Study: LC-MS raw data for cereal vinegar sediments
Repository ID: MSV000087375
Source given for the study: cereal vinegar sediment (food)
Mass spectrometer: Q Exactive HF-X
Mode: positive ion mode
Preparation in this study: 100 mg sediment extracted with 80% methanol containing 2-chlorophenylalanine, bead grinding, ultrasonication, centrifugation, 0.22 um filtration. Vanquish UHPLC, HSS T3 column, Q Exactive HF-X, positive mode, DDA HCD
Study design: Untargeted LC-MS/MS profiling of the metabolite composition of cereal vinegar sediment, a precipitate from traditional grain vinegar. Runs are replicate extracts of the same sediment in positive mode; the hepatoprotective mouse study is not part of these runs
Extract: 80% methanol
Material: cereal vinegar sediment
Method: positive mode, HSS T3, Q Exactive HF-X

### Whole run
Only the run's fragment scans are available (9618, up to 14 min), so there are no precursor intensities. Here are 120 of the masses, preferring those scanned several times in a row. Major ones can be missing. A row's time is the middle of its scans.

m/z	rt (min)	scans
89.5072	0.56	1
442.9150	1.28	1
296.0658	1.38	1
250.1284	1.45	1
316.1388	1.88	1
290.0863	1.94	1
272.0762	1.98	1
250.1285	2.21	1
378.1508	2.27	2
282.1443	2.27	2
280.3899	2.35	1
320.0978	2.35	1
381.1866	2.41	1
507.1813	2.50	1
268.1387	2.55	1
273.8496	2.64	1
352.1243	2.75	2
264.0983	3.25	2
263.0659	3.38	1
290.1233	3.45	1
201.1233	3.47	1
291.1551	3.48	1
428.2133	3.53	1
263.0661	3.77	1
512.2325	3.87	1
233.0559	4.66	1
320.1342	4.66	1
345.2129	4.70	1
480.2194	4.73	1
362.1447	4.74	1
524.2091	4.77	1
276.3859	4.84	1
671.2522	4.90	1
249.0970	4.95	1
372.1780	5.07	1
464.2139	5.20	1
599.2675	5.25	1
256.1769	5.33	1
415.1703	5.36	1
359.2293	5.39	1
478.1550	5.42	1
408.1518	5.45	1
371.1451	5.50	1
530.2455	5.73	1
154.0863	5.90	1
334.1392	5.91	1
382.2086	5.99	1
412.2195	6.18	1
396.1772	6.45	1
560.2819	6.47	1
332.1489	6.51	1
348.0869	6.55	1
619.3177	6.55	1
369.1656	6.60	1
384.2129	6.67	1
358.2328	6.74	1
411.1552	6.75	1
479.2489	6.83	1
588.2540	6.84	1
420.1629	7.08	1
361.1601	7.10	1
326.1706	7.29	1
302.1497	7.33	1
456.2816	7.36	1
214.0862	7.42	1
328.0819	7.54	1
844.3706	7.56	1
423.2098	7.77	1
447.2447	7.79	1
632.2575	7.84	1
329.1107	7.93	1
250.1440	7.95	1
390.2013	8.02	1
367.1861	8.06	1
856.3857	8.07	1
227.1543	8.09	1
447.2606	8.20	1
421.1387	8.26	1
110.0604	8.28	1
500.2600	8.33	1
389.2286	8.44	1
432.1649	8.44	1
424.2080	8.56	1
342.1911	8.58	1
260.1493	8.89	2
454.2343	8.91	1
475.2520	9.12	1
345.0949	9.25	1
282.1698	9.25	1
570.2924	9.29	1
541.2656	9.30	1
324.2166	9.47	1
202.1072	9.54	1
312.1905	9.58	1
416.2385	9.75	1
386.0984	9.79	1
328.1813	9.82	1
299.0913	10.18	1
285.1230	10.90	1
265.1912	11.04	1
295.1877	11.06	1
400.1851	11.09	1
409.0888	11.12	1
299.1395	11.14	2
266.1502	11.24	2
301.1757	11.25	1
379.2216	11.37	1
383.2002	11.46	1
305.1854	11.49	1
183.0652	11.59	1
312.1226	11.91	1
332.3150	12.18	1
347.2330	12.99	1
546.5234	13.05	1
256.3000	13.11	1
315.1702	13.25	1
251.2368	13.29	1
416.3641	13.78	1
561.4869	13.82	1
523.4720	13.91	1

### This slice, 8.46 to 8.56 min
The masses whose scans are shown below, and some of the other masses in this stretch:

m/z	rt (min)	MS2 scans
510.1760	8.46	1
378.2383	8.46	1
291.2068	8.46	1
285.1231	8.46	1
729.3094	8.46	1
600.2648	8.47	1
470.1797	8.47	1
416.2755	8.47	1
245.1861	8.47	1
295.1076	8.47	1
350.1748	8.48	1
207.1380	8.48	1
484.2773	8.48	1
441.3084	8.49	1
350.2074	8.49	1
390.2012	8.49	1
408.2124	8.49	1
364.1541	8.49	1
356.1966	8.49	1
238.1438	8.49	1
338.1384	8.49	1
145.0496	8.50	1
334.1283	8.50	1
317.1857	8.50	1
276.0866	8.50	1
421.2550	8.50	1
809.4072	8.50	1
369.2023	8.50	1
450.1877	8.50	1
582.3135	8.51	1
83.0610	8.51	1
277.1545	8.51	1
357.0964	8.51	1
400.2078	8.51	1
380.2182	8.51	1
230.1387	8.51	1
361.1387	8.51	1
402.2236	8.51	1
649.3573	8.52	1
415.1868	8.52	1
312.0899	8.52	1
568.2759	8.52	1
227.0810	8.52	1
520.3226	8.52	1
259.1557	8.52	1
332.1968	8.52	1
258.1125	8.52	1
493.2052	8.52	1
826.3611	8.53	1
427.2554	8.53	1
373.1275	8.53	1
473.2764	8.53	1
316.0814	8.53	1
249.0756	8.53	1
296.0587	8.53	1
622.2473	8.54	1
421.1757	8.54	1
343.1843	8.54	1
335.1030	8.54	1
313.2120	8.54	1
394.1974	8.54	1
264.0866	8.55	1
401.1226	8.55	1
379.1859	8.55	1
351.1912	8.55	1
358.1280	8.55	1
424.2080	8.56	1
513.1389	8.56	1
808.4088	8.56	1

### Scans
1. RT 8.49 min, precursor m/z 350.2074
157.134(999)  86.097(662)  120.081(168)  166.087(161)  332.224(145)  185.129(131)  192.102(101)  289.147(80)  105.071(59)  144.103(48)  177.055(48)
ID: [M+H]+ of C18H27N3O4; a weak lead is Ala-Ile-Phe, CCC(C)C(NC(=O)C(C)N)C(=O)NC(Cc1ccccc1)C(=O)O or something close to it. (p = 0.50).
Annotated peaks: 86.097 C5H12N+; 105.071 C8H9+; 120.081 C8H10N+; 144.103 C7H14NO2+; 157.134 C8H17N2O+; 166.087 C9H12NO2+; 177.055 C10H9O3+; 185.129 C9H17N2O2+; 192.102 C11H14NO2+

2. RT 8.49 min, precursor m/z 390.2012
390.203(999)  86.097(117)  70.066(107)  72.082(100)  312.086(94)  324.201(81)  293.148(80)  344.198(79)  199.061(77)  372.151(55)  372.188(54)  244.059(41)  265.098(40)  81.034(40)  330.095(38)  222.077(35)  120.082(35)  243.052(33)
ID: Candidate ion formulas, none certain: C20H28N3O5+ 0.39. Neutral losses: CH2O2 to 344.198. Small ions: 120.082 C8H10N+, 86.097 C5H12N+, 81.034 C5H5O+, 72.082 C4H10N+, 70.066 C4H8N+. Often a marker: 120.082 (phenylalanine immonium), 86.097 (leucine or isoleucine immonium), 70.066 (proline immonium); isomers are possible.

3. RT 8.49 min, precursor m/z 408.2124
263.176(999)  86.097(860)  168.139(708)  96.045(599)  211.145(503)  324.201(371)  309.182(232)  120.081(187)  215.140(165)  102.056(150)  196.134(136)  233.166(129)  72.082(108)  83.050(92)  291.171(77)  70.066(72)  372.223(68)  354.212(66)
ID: Tentative composition C20H30N3O6+. (p = 0.57).
Annotated peaks: 70.066 C4H8N+; 72.082 C4H10N+; 83.050 C5H7O+; 86.097 C5H12N+; 96.045 C5H6NO+; 102.056 C4H8NO2+; 120.081 C8H10N+; 168.139 C10H18NO+; 196.134 C11H18NO2+; 211.145 C11H19N2O2+; 215.140 C10H19N2O3+; 233.166 C14H21N2O+; 263.176 C15H23N2O2+; 291.171 C16H23N2O3+; 309.182 C16H25N2O4+

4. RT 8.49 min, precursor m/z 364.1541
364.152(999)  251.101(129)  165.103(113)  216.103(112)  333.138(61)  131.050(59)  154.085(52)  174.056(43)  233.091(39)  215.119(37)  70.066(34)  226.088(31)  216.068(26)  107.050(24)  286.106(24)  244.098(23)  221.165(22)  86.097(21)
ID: Small ions: 107.050 C7H7O+, 86.097 C5H12N+, 70.066 C4H8N+. Often a marker: 86.097 (leucine or isoleucine immonium), 70.066 (proline immonium); isomers are possible.

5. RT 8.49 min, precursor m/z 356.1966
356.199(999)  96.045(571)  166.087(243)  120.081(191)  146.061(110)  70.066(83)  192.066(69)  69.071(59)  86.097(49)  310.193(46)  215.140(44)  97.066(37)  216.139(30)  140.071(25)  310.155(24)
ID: Ion C20H26N3O3+, likely [M+H]+ of C20H25N3O3; structure open. (p = 0.85). Likely class: Carboxylic acids and derivatives.
Annotated peaks: 69.071 C5H9+; 70.066 C4H8N+; 86.097 C5H12N+; 96.045 C5H6NO+; 97.066 C6H9O+; 120.081 C8H10N+; 140.071 C7H10NO2+; 146.061 C9H8NO+; 166.087 C9H12NO2+; 192.066 C10H10NO3+; 215.140 C10H19N2O3+; 216.139 C14H18NO+; 310.155 C18H20N3O2+; 310.193 C19H24N3O+; 356.199 C20H26N3O3+ (precursor)

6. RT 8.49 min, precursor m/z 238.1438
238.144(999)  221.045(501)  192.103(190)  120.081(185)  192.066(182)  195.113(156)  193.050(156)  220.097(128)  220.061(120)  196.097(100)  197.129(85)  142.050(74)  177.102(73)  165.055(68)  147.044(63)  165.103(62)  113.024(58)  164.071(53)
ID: The ion is C13H20NO3+. A better scan would help confirm this.

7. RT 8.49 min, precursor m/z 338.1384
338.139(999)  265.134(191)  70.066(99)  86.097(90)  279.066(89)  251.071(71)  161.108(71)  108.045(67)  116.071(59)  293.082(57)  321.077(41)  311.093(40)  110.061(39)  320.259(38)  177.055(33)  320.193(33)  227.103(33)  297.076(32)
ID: Neutral losses: C2H7N to 293.082, C3H9N to 279.066. Small ions: 161.108 C10H13N2+, 116.071 C5H10NO2+, 110.061 C6H8NO+, 108.045 C6H6NO+, 86.097 C5H12N+, 70.066 C4H8N+. Often a marker: 86.097 (leucine or isoleucine immonium), 70.066 (proline immonium); isomers are possible.

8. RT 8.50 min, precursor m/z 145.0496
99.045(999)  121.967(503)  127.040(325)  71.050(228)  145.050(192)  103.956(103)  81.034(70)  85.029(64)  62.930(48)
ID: The ion is C6H9O4+. (p = 0.99).
Annotated peaks: 71.050 C4H7O+; 81.034 C5H5O+; 85.029 C4H5O2+; 99.045 C5H7O2+; 127.040 C6H7O3+; 145.050 C6H9O4+ (precursor)

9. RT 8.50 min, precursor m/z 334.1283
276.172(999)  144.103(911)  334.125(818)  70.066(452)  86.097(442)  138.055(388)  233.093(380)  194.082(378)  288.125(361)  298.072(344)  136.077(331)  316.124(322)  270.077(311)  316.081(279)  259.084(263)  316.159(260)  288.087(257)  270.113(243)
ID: Tentative composition C17H20NO6+. (p = 0.90).
Annotated peaks: 70.066 C4H8N+; 86.097 C5H12N+; 136.077 C8H10NO+; 138.055 C7H8NO2+; 144.103 C7H14NO2+; 194.082 C10H12NO3+; 270.077 C15H12NO4+; 270.113 C16H16NO3+; 288.087 C15H14NO5+; 288.125 C16H18NO4+

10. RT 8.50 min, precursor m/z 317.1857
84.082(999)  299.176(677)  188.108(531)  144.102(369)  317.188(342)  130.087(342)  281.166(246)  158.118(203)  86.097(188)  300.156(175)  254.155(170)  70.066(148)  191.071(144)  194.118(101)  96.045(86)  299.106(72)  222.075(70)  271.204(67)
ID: Ion C18H25N2O3+, likely [M+H]+ of C18H24N2O3; structure open. (p = 0.84).
Annotated peaks: 70.066 C4H8N+; 84.082 C5H10N+; 86.097 C5H12N+; 96.045 C5H6NO+; 130.087 C6H12NO2+; 144.102 C7H14NO2+; 158.118 C8H16NO2+; 188.108 C12H14NO+; 191.071 C11H11O3+; 194.118 C11H16NO2+; 254.155 C17H20NO+; 281.166 C18H21N2O+; 299.176 C18H23N2O2+; 317.188 C18H25N2O3+ (precursor)

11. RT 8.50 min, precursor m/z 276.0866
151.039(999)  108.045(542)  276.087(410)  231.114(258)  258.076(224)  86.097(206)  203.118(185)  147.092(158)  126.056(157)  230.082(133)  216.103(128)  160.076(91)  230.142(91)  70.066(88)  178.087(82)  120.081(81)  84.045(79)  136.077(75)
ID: The ion is C14H14NO5+. (p = 0.98).
Annotated peaks: 70.066 C4H8N+; 84.045 C4H6NO+; 108.045 C6H6NO+; 120.081 C8H10N+; 126.056 C6H8NO2+; 136.077 C8H10NO+; 151.039 C8H7O3+; 160.076 C10H10NO+; 178.087 C10H12NO2+; 230.082 C13H12NO3+; 258.076 C14H12NO4+; 276.087 C14H14NO5+ (precursor)

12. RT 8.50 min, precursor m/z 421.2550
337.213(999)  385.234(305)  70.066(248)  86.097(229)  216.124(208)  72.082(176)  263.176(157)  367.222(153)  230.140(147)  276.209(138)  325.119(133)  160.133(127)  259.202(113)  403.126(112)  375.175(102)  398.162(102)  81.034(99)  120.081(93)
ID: Ion C19H37N2O8+, likely [M+H]+ of C19H36N2O8; structure open. (p = 0.75).
Annotated peaks: 70.066 C4H8N+; 72.082 C4H10N+; 81.034 C5H5O+; 86.097 C5H12N+; 120.081 C8H10N+; 216.124 C10H18NO4+; 230.140 C11H20NO4+; 259.202 C13H27N2O3+; 276.209 C18H28O2+•; 337.213 C18H29N2O4+; 385.234 C19H33N2O6+

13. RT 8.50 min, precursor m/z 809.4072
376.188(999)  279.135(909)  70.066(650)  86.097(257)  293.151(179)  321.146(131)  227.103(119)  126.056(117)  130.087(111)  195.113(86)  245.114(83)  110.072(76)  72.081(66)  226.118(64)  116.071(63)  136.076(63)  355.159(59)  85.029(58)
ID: Small ions: 130.087 C6H12NO2+, 126.056 C6H8NO2+, 116.071 C5H10NO2+, 110.072 C5H8N3+, 86.097 C5H12N+, 85.029 C4H5O2+, 72.081 C4H10N+, 70.066 C4H8N+. Often a marker: 86.097 (leucine or isoleucine immonium), 70.066 (proline immonium); isomers are possible.

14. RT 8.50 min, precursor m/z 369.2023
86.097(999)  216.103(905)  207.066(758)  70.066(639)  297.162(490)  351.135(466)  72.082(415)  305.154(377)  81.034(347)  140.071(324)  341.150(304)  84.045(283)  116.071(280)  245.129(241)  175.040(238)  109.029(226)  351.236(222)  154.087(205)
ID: Tentative composition C18H29N2O6+. Another ion of the same compound would help confirm this. (p = 0.74).
Annotated peaks: 70.066 C4H8N+; 72.082 C4H10N+; 81.034 C5H5O+; 84.045 C4H6NO+; 86.097 C5H12N+; 109.029 C6H5O2+; 116.071 C5H10NO2+; 140.071 C7H10NO2+; 154.087 C8H12NO2+; 175.040 C10H7O3+; 207.066 C11H11O4+; 297.162 C18H21N2O2+

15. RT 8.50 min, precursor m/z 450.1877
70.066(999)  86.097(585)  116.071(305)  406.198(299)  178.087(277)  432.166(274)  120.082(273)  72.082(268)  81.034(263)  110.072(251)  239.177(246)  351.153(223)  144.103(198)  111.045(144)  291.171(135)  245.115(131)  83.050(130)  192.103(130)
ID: Candidate ion formulas, none certain: C21H28N3O8+ 0.11. Small ions: 144.103 C7H14NO2+, 120.082 C8H10N+, 116.071 C5H10NO2+, 111.045 C6H7O2+, 110.072 C5H8N3+, 86.097 C5H12N+, 83.050 C5H7O+, 81.034 C5H5O+, 72.082 C4H10N+, 70.066 C4H8N+. Often a marker: 120.082 (phenylalanine immonium), 110.072 (histidine immonium), 86.097 (leucine or isoleucine immonium); isomers are possible.

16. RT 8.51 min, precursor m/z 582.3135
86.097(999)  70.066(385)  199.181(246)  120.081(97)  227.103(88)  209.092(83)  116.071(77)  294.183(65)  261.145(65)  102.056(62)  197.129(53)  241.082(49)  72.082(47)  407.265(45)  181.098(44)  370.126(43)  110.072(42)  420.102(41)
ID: Ion C27H44N5O9+, likely [M+H]+ of C27H43N5O9; structure open. (p = 0.85).
Annotated peaks: 70.066 C4H8N+; 72.082 C4H10N+; 86.097 C5H12N+; 102.056 C4H8NO2+; 110.072 C5H8N3+; 116.071 C5H10NO2+; 120.081 C8H10N+; 181.098 C9H13N2O2+; 197.129 C10H17N2O2+; 199.181 C11H23N2O+; 209.092 C10H13N2O3+; 227.103 C10H15N2O4+; 241.082 C10H13N2O5+; 261.145 C11H21N2O5+; 294.183 C15H24N3O3+; 370.126 C15H20N3O8+; 407.265 C20H39O8+

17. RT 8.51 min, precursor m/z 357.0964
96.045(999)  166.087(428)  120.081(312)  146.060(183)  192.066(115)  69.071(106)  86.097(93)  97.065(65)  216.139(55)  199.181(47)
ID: Small ions: 120.081 C8H10N+, 97.065 C6H9O+, 96.045 C5H6NO+, 86.097 C5H12N+, 69.071 C5H9+. Often a marker: 120.081 (phenylalanine immonium); isomers are possible.

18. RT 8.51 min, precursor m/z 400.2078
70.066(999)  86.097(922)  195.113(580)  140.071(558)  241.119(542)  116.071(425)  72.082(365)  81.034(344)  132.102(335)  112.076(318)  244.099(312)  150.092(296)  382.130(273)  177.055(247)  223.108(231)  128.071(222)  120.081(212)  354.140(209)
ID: Candidate ion formulas, none certain: C18H30N3O7+ 0.40. Small ions: 150.092 C9H12NO+, 140.071 C7H10NO2+, 132.102 C6H14NO2+, 128.071 C6H10NO2+, 120.081 C8H10N+, 116.071 C5H10NO2+, 112.076 C6H10NO+, 86.097 C5H12N+, 81.034 C5H5O+, 72.082 C4H10N+, 70.066 C4H8N+. Often a marker: 120.081 (phenylalanine immonium), 86.097 (leucine or isoleucine immonium), 70.066 (proline immonium); isomers are possible.

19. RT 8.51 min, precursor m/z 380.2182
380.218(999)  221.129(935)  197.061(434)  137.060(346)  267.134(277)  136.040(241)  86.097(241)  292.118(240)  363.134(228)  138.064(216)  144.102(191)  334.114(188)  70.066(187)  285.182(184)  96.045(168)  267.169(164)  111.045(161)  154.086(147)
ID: Candidate ion formulas, none certain: C19H30N3O5+ 0.29. Small ions: 144.102 C7H14NO2+, 111.045 C6H7O2+, 96.045 C5H6NO+, 86.097 C5H12N+, 70.066 C4H8N+. Often a marker: 86.097 (leucine or isoleucine immonium), 70.066 (proline immonium); isomers are possible.

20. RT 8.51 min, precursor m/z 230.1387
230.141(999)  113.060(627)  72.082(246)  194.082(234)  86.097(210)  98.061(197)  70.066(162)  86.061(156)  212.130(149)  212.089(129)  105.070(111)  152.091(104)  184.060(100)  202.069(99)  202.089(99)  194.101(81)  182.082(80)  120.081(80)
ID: Neutral losses: H2O to 212.130. Small ions: 113.060 C6H9O2+, 98.061 C5H8NO+, 86.097 C5H12N+, 86.061 C4H8NO+, 72.082 C4H10N+, 70.066 C4H8N+. Often a marker: 86.097 (leucine or isoleucine immonium), 70.066 (proline immonium); isomers are possible.

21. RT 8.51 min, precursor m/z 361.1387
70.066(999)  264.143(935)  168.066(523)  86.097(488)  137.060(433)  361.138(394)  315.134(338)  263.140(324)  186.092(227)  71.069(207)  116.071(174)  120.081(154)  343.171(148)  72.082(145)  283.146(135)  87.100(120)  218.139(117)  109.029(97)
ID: Tentative composition C18H21N2O6+. This spectrum alone may not be enough to confirm it. (p = 0.55).
Annotated peaks: 70.066 C4H8N+; 72.082 C4H10N+; 86.097 C5H12N+; 109.029 C6H5O2+; 116.071 C5H10NO2+; 120.081 C8H10N+; 137.060 C8H9O2+; 168.066 C8H10NO3+; 186.092 C12H12NO+; 263.140 C14H19N2O3+; 283.146 C17H19N2O2+; 361.138 C18H21N2O6+ (precursor)

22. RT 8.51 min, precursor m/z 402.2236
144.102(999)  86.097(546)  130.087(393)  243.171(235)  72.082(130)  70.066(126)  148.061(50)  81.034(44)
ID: Ion C18H32N3O7+, likely [M+H]+ of C18H31N3O7; structure open. (p = 0.78).
Annotated peaks: 70.066 C4H8N+; 72.082 C4H10N+; 81.034 C5H5O+; 86.097 C5H12N+; 130.087 C6H12NO2+; 144.102 C7H14NO2+; 148.061 C5H10NO4+; 243.171 C12H23N2O3+

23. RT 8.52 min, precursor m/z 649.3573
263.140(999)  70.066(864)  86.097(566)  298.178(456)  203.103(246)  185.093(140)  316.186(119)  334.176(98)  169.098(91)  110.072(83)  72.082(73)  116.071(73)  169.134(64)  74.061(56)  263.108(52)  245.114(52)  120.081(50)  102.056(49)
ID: Ion C31H49N6O9+, likely [M+H]+ of C31H48N6O9; structure open. (p = 0.98). Likely class: Polypeptides.
Annotated peaks: 70.066 C4H8N+; 72.082 C4H10N+; 74.061 C3H8NO+; 86.097 C5H12N+; 102.056 C4H8NO2+; 110.072 C5H8N3+; 116.071 C5H10NO2+; 120.081 C8H10N+; 169.098 C8H13N2O2+; 169.134 C9H17N2O+; 185.093 C8H13N2O3+; 203.103 C8H15N2O4+; 245.114 C10H17N2O5+; 263.108 C18H15O2+; 263.140 C14H19N2O3+; 298.178 C14H24N3O4+; 316.186 C12H24N6O4+•

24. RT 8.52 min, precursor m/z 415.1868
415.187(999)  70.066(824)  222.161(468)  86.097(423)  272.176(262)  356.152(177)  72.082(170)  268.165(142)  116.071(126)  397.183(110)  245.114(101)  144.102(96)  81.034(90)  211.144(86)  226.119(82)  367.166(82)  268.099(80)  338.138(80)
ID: Tentative composition C22H27N2O6+. Another ion of the same compound would help confirm this. (p = 0.68).
Annotated peaks: 70.066 C4H8N+; 72.082 C4H10N+; 81.034 C5H5O+; 86.097 C5H12N+; 116.071 C5H10NO2+; 144.102 C7H14NO2+; 211.144 C11H19N2O2+; 245.114 C10H17N2O5+; 268.099 C16H14NO3+; 356.152 C20H22NO5+; 367.166 C21H23N2O4+; 415.187 C22H27N2O6+ (precursor)

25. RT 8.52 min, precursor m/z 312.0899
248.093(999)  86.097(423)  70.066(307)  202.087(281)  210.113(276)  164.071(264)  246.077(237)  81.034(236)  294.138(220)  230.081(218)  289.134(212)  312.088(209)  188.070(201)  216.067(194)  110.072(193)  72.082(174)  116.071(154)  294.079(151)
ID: Tentative composition C14H18NO5S+. (p = 0.60).
Annotated peaks: 70.066 C4H8N+; 72.082 C4H10N+; 81.034 C5H5O+; 86.097 C5H12N+; 116.071 C5H10NO2+; 164.071 C9H10NO2+; 188.070 C11H10NO2+; 202.087 C12H12NO2+; 210.113 C11H16NO3+; 216.067 C12H10NO3+; 230.081 C13H12NO3+; 246.077 C13H12NO4+; 248.093 C13H14NO4+

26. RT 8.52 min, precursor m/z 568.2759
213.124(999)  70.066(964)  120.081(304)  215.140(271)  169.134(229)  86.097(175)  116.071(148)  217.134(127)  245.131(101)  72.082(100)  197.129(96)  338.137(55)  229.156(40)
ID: Ion C29H38N5O7+, likely [M+H]+ of C29H37N5O7; structure open. (p = 0.95).
Annotated peaks: 70.066 C4H8N+; 72.082 C4H10N+; 86.097 C5H12N+; 116.071 C5H10NO2+; 120.081 C8H10N+; 169.134 C9H17N2O+; 197.129 C10H17N2O2+; 213.124 C10H17N2O3+; 215.140 C10H19N2O3+; 217.134 C13H17N2O+; 229.156 C11H21N2O3+; 245.131 C14H17N2O2+; 338.137 C15H20N3O6+
Structure candidates for C29H37N5O7 [M+H]+, most likely first: O=C1CCC(C(=O)N2CCCC2C(=O)NC(Cc2ccccc2)C(=O)N2CCCC2C(=O)N2CCCC2C(=O)O)N1 (in silico) 0.21; not listed 0.79

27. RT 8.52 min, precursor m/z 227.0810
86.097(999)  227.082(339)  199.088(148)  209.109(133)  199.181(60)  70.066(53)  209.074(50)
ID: Tentative composition C13H11N2O2+. A better scan would help confirm this. Much of the strong signal is not assigned to this ion.

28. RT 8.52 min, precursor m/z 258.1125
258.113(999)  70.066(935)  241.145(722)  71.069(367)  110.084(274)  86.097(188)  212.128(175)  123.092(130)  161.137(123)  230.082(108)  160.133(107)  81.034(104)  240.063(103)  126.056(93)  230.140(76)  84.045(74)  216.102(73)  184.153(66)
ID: Tentative composition C15H16NO3+.

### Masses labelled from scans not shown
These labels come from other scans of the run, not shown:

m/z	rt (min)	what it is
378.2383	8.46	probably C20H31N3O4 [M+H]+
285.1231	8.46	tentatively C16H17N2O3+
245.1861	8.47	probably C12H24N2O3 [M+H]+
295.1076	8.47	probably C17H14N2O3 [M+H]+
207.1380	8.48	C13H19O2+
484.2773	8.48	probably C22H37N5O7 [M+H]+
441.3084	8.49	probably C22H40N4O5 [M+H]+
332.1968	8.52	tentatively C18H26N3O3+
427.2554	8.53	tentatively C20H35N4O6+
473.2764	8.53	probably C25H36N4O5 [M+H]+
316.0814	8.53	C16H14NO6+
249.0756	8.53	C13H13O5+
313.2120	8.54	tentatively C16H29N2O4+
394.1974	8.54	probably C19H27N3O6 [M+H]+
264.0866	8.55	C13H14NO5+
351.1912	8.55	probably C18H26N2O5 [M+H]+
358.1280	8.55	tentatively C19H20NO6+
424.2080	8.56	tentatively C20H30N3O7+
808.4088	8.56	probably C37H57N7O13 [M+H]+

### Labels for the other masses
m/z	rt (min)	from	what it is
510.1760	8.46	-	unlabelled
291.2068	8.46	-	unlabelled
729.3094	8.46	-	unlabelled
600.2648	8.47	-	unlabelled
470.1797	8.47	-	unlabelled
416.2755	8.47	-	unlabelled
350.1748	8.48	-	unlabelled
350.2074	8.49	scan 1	tentatively Ala-Ile-Phe or an isomer, C18H27N3O4 [M+H]+
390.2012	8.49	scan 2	unlabelled
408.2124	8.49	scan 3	tentatively C20H30N3O6+
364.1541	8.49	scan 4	unlabelled
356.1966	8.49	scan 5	probably C20H25N3O3 [M+H]+
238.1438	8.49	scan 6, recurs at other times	probably C13H20NO3+ (perhaps background, or a peak's tail)
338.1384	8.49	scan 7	unlabelled
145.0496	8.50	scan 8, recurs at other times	C6H9O4+ (perhaps background, or a peak's tail)
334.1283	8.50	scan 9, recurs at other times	tentatively C17H20NO6+ (perhaps background, or a peak's tail)
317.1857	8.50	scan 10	probably C18H24N2O3 [M+H]+
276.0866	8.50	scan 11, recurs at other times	C14H14NO5+ (perhaps background, or a peak's tail)
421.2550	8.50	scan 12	probably C19H36N2O8 [M+H]+
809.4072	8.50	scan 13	unlabelled
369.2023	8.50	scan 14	tentatively C18H29N2O6+
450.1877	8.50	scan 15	unlabelled
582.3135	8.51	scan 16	probably C27H43N5O9 [M+H]+
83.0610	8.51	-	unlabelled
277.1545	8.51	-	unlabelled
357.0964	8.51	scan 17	unlabelled
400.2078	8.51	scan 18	unlabelled
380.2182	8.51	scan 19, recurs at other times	unlabelled (perhaps background, or a peak's tail)
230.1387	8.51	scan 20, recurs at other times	unlabelled (perhaps background, or a peak's tail)
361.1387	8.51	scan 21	tentatively C18H21N2O6+
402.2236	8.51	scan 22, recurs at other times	probably C18H31N3O7 [M+H]+ (perhaps background, or a peak's tail)
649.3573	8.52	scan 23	probably C31H48N6O9 [M+H]+
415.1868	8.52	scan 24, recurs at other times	tentatively C22H27N2O6+ (perhaps background, or a peak's tail)
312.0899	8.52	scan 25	tentatively C14H18NO5S+
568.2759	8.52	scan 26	probably C29H37N5O7 [M+H]+
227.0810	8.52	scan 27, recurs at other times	tentatively C13H11N2O2+ (the spectrum may be mixed) (perhaps background, or a peak's tail)
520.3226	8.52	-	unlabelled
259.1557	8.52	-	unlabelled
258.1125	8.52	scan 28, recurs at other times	tentatively C15H16NO3+ (perhaps background, or a peak's tail)
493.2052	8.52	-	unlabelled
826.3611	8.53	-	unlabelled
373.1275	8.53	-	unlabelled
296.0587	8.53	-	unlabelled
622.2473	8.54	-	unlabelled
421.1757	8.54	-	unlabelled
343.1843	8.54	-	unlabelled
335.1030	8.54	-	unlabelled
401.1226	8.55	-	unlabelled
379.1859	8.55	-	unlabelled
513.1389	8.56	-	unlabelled